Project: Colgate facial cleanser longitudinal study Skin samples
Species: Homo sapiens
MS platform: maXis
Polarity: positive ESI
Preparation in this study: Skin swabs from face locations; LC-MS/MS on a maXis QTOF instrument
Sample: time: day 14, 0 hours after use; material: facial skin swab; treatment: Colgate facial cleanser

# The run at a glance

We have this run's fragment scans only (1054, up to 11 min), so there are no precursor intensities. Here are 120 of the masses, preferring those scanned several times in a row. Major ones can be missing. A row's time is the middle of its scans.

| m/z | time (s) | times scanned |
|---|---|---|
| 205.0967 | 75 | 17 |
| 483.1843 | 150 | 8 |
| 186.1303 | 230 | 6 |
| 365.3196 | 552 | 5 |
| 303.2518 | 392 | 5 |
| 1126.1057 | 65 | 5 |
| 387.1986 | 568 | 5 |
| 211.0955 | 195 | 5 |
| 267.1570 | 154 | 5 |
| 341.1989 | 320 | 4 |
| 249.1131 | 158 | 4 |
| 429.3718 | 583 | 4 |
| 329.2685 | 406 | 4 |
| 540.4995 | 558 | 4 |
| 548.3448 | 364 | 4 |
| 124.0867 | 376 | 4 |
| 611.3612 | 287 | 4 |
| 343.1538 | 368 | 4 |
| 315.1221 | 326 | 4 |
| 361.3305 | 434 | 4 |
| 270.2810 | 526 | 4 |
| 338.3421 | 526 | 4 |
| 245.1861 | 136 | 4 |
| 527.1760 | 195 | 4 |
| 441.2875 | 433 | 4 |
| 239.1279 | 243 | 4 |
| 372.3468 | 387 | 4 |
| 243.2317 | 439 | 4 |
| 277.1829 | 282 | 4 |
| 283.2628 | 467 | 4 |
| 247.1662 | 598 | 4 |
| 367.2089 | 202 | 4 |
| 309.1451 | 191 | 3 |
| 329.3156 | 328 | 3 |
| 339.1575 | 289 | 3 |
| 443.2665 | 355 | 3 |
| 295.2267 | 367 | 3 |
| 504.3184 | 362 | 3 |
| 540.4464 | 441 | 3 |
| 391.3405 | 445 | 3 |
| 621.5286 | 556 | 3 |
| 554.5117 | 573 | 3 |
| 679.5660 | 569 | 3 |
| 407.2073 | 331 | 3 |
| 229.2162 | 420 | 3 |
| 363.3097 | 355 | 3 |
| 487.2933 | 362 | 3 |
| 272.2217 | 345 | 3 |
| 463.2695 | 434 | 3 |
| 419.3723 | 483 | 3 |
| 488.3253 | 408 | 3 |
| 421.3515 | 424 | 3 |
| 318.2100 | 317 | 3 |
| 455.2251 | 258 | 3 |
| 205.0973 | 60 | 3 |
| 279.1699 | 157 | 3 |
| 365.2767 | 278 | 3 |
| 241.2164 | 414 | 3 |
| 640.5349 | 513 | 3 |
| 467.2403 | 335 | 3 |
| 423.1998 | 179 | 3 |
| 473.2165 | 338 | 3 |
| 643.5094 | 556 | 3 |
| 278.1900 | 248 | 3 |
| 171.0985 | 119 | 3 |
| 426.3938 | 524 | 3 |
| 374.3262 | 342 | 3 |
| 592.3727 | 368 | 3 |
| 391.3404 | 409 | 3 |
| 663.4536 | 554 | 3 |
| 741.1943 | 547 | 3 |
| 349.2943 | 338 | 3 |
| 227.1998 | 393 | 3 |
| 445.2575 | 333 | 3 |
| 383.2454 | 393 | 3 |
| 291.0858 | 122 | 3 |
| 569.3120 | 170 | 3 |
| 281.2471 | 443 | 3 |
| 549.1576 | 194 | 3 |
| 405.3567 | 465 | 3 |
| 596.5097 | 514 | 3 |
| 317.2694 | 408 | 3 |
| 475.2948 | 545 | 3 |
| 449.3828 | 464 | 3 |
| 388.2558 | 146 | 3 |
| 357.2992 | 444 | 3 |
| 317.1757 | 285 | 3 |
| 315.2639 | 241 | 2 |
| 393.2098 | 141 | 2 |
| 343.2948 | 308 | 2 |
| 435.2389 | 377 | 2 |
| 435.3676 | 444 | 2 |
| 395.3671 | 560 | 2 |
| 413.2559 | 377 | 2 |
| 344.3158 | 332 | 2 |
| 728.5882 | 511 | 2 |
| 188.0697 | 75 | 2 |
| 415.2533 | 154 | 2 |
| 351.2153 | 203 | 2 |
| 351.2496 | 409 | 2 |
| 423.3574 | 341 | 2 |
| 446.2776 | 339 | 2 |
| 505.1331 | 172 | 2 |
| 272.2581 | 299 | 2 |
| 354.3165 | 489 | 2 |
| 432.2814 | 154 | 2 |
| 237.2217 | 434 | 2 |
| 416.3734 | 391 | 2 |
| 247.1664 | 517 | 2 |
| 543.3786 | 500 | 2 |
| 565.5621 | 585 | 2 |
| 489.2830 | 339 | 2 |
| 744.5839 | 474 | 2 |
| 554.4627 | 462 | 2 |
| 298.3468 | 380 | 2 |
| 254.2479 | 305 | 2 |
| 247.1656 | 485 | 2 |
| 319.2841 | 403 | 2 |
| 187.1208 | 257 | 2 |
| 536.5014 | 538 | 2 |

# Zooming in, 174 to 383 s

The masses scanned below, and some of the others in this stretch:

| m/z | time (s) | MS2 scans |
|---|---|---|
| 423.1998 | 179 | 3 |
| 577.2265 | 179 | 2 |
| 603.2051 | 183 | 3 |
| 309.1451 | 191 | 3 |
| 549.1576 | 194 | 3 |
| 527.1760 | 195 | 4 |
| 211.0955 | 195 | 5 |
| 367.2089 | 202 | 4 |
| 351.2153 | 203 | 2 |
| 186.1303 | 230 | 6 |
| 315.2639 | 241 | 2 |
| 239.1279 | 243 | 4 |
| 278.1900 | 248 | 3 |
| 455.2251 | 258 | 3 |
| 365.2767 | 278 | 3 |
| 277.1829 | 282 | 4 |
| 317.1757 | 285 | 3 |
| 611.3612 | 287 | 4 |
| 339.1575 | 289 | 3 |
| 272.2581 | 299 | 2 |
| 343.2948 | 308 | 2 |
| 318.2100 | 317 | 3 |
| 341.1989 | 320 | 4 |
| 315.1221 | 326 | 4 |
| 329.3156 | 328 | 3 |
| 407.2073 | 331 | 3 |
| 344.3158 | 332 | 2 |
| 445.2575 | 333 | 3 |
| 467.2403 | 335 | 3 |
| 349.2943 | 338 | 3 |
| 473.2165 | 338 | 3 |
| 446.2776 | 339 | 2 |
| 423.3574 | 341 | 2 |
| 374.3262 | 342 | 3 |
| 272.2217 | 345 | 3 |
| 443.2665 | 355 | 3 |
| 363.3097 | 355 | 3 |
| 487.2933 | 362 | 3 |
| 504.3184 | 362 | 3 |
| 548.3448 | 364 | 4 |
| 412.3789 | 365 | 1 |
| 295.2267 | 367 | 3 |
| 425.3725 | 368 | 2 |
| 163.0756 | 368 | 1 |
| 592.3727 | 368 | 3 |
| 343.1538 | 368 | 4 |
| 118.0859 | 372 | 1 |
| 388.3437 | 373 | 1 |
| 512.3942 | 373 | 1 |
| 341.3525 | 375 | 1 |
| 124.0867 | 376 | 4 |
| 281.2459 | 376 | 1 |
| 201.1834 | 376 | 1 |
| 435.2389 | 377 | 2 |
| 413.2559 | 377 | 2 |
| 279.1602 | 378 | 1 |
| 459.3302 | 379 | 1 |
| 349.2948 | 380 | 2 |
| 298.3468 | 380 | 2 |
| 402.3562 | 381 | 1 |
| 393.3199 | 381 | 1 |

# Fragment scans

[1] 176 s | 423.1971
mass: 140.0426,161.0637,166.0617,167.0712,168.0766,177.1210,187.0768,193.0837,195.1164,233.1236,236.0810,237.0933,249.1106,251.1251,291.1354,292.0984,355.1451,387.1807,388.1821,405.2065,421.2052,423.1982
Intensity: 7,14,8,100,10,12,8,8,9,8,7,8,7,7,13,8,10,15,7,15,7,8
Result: Ion formula probably C22H31O8+. A better scan would help confirm this.
Structure candidates for C22H30O8 [M+H]+, most likely first:
  5,5'-Dimethoxysecoisolariciresinol, COc1cc(CC(CO)C(CO)Cc2cc(OC)c(O)c(OC)c2)cc(OC)c1O 21%
  none of these 79%

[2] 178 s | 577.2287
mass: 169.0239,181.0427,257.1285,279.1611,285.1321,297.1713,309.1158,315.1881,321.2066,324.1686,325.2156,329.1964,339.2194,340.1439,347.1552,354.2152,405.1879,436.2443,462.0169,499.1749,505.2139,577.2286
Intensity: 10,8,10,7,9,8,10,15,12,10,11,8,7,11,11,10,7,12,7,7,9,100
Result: Ion formula probably C27H38NaO12+. A better scan would help confirm this.

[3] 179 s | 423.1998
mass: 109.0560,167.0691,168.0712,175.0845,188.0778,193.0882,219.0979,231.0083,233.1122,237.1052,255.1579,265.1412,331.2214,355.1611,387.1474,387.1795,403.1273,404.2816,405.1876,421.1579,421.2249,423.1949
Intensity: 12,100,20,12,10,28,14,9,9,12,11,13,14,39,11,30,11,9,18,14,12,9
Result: Losses from the precursor: H2O to 405.1876, 2 H2O to 387.1795. Assigned product ions: 405.1876 C22H29O7+, 387.1795 C22H27O6+, 167.0691 C9H11O3+. Likely formula C22H30O8 ([M+H]+, ion C22H31O8+). Some main peaks are unassigned, so the spectrum may be mixed.

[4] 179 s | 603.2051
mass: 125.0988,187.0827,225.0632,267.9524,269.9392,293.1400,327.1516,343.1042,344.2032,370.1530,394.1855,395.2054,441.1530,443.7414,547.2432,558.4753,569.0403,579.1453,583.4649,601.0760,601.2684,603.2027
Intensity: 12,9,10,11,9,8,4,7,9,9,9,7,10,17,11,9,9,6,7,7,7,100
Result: Losses from the precursor: C6H10O5 to 441.1530. Ion formula probably C28H36NaO13+. A better scan would help confirm this.

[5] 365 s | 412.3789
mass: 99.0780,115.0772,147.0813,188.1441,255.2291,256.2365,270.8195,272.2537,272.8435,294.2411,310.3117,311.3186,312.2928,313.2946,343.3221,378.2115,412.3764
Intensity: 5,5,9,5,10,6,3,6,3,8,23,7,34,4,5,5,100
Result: Ion formula probably C25H50NO3+. A better scan would help confirm this.

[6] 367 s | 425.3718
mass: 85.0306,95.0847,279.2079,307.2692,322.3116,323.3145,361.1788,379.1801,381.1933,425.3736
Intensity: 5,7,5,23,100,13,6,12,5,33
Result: Peaks explained: 322.3116 C21H40NO+, 95.0847 C7H11+. [M+H]+ of C25H48N2O3; a weak lead is CCCCCCCCC=CCCCCCCCC(=O)NCCC[N+](C)(C)CC(=O)[O-] or something close to it.

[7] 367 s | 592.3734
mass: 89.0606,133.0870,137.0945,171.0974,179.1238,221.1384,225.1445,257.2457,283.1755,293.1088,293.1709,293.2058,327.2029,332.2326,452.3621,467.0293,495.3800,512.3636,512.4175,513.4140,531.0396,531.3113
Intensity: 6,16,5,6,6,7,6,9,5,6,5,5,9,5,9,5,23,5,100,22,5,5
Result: Losses from the precursor: SO3 to 512.4175. Ion formula probably C26H58NO11S+.

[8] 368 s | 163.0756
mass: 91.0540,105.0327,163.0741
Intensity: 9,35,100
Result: Fragment formulas: 105.0327 C7H5O+, 91.0540 C7H7+. Ion formula probably C10H11O2+. May be an in-source fragment.

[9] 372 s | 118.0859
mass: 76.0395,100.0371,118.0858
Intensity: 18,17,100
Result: Losses from the precursor: C3H6 to 76.0395. Ion formula probably C5H12NO2+.

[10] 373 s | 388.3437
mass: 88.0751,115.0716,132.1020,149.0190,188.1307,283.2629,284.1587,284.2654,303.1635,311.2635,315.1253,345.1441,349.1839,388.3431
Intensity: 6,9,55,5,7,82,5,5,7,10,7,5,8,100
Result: Ion formula probably C22H46NO4+. A better scan would help confirm this.

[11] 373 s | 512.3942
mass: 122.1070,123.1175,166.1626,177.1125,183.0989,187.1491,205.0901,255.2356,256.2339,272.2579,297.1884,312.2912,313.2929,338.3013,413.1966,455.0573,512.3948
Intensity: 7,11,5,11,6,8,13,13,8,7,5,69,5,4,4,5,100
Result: Ion formula probably C29H54NO6+. A better scan would help confirm this.

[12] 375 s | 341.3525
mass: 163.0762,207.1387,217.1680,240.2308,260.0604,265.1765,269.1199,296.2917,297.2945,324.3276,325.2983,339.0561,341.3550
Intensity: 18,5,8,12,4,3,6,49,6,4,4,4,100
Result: Composition C21H45N2O+; not identified further. A better scan would help confirm this.

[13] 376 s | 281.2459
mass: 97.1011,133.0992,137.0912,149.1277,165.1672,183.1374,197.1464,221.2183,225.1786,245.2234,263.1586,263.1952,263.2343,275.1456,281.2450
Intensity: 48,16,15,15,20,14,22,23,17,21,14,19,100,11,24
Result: Losses from the precursor: H2O to 263.2343, 2 H2O to 245.2234. Composition C18H33O2+; not identified further. A better scan would help confirm this.

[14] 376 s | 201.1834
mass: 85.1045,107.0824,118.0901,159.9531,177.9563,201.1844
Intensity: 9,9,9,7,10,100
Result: Composition C12H25O2+; not identified further. A better scan would help confirm this.

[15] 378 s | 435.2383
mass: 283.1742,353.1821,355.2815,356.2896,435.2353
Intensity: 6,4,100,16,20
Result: Losses from the precursor: SO3 to 355.2815. Likely formula C19H40O7S ([M+Na]+, ion C19H40NaO7S+). Likely class: Organic sulfuric acids and derivatives.
Structure candidates for C19H40O7S [M+Na]+, most likely first:
  2-[2-(2-tridecoxyethoxy)ethoxy]ethyl hydrogen sulfate, CCCCCCCCCCCCCOCCOCCOCCOS(=O)(=O)O 40%
  none of these 60%

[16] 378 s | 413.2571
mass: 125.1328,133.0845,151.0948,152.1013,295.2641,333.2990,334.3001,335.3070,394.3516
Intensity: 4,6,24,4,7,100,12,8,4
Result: Comes out with scan 15, and the two masses fit one molecule, C19H40O7S, as [M+Na]+ there and [M+H]+ here. Losses from the precursor: SO3 to 333.2990. [M+H]+ of C19H40O7S; a weak lead is 2-[2-(2-tridecoxyethoxy)ethoxy]ethyl hydrogen sulfate, CCCCCCCCCCCCCOCCOCCOCCOS(=O)(=O)O or something close to it. A better scan would help confirm this.

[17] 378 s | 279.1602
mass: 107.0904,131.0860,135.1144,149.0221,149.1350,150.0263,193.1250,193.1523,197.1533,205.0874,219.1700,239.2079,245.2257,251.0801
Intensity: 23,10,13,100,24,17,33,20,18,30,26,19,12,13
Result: Assigned ions: 197.1533 C12H21O2+, 149.0221 C8H5O3+, 131.0860 C10H11+. [M+H]+ of C16H22O4; a weak lead is Dibutyl phthalate, CCCCOC(=O)c1ccccc1C(=O)OCCCC or something close to it.

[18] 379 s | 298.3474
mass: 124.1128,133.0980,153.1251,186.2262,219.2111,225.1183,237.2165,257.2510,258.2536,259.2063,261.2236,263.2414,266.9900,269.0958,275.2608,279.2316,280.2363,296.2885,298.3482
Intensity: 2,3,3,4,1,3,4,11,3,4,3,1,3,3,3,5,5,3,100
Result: Ion formula probably C20H44N+. A better scan would help confirm this.

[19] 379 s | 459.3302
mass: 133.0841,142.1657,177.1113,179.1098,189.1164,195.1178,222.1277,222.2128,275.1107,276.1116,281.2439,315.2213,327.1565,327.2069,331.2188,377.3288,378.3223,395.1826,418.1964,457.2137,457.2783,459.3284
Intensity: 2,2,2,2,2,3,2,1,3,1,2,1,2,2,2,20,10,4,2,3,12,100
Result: Ion formula probably C23H48NaO7+. This ion alone may not settle the call.

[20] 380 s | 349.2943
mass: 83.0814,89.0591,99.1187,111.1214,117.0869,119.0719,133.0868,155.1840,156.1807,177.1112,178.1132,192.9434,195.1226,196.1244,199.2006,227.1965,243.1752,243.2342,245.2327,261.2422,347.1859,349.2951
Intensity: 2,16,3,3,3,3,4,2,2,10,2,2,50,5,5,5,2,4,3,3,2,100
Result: Likely formula C19H40O5 ([M+H]+, ion C19H41O5+). A better scan would help confirm this.

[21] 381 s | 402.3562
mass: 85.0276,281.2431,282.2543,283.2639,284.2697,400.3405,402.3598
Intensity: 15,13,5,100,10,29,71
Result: [M]+ of C23H48NO4; a weak lead is 2-hexadecanoyloxyethyl-bis(2-hydroxyethyl)-methylazanium, CCCCCCCCCCCCCCCC(=O)OCC[N+](C)(CCO)CCO or something close to it. A better scan would help confirm this.

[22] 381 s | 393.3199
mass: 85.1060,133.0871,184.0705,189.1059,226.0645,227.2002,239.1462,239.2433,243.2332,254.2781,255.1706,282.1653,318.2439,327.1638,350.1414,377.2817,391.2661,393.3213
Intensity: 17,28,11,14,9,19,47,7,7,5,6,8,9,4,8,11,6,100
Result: Ion formula probably C21H45O6+. A better scan would help confirm this.

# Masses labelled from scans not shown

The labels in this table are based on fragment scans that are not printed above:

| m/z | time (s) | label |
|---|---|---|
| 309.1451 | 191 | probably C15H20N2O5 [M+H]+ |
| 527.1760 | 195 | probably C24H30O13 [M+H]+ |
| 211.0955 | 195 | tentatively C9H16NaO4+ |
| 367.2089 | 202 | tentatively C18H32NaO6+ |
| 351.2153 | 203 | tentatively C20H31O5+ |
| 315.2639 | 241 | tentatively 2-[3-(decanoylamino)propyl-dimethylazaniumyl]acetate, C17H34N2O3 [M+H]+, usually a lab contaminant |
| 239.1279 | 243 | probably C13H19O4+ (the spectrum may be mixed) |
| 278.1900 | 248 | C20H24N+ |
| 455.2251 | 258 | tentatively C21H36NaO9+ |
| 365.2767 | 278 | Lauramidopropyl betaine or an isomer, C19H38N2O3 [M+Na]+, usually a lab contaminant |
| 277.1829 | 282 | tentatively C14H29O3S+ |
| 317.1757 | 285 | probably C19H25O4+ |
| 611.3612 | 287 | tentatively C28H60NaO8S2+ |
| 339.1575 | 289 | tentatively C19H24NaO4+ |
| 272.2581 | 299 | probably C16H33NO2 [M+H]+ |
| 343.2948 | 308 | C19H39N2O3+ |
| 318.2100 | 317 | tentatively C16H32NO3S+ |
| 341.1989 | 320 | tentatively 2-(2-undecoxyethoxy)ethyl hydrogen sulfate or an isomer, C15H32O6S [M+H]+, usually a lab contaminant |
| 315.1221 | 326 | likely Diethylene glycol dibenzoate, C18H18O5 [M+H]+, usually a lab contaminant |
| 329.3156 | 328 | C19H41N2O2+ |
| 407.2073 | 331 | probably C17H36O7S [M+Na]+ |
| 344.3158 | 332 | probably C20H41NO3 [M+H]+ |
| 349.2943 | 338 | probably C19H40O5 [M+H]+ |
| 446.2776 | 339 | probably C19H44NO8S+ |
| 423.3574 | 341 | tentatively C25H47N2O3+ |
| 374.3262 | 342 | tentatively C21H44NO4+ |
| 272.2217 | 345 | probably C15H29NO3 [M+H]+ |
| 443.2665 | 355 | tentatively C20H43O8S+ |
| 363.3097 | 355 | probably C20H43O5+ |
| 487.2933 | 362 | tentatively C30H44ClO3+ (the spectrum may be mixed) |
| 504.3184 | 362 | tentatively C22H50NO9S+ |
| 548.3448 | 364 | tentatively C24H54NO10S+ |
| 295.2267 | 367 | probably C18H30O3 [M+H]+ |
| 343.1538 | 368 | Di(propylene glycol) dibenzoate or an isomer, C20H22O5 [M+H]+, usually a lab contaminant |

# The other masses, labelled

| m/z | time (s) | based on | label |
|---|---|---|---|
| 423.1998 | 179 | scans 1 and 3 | probably C22H30O8 [M+H]+ (the spectrum may be mixed) |
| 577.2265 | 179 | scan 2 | tentatively C27H38NaO12+ |
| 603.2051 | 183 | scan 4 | tentatively C28H36NaO13+ |
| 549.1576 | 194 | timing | probably [M+Na]+ of the molecule that gives 527.1760 (C24H30O13) |
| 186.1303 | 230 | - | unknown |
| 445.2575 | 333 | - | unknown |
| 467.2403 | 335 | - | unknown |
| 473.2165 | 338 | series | probably a PEG-type polymer or detergent, in a series 44.026 Da apart in neutral mass |
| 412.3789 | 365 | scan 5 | tentatively C25H50NO3+ |
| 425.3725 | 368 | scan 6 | tentatively CCCCCCCCC=CCCCCCCCC(=O)NCCC[N+](C)(C)CC(=O)[O-] or an isomer, C25H48N2O3 [M+H]+, usually a lab contaminant |
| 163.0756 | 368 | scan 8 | tentatively C10H11O2+ |
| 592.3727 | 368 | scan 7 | tentatively C26H58NO11S+ |
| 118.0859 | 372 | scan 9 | tentatively C5H12NO2+ |
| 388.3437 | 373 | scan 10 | tentatively C22H46NO4+ |
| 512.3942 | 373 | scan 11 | tentatively C29H54NO6+ |
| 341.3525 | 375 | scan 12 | probably C21H45N2O+ |
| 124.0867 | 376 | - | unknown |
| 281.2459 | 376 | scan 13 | probably C18H33O2+ |
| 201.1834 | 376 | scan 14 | probably C12H25O2+ |
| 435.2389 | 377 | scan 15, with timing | probably [M+Na]+ of the molecule that gives 413.2559 (C19H40O7S), usually a lab contaminant |
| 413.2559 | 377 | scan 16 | tentatively 2-[2-(2-tridecoxyethoxy)ethoxy]ethyl hydrogen sulfate or an isomer, C19H40O7S [M+H]+, usually a lab contaminant |
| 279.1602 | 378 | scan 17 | tentatively Dibutyl phthalate or an isomer, C16H22O4 [M+H]+, usually a lab contaminant |
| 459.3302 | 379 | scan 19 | tentatively C23H48NaO7+ |
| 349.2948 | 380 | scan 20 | probably C19H40O5 [M+H]+ |
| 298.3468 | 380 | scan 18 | tentatively C20H44N+ |
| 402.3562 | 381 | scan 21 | tentatively 2-hexadecanoyloxyethyl-bis(2-hydroxyethyl)-methylazanium or an isomer, C23H48NO4 [M]+, usually a lab contaminant |
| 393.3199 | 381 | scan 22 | tentatively C21H45O6+ |

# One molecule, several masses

- At 195 s, 2 masses probably come from one molecule, C24H30O13: 527.1760 [M+H]+ and 549.1576 [M+Na]+.
- At 377 s, 2 masses probably come from one molecule, tentatively 2-[2-(2-tridecoxyethoxy)ethoxy]ethyl hydrogen sulfate or an isomer (C19H40O7S), usually a lab contaminant: 413.2559 [M+H]+ and 435.2389 [M+Na]+.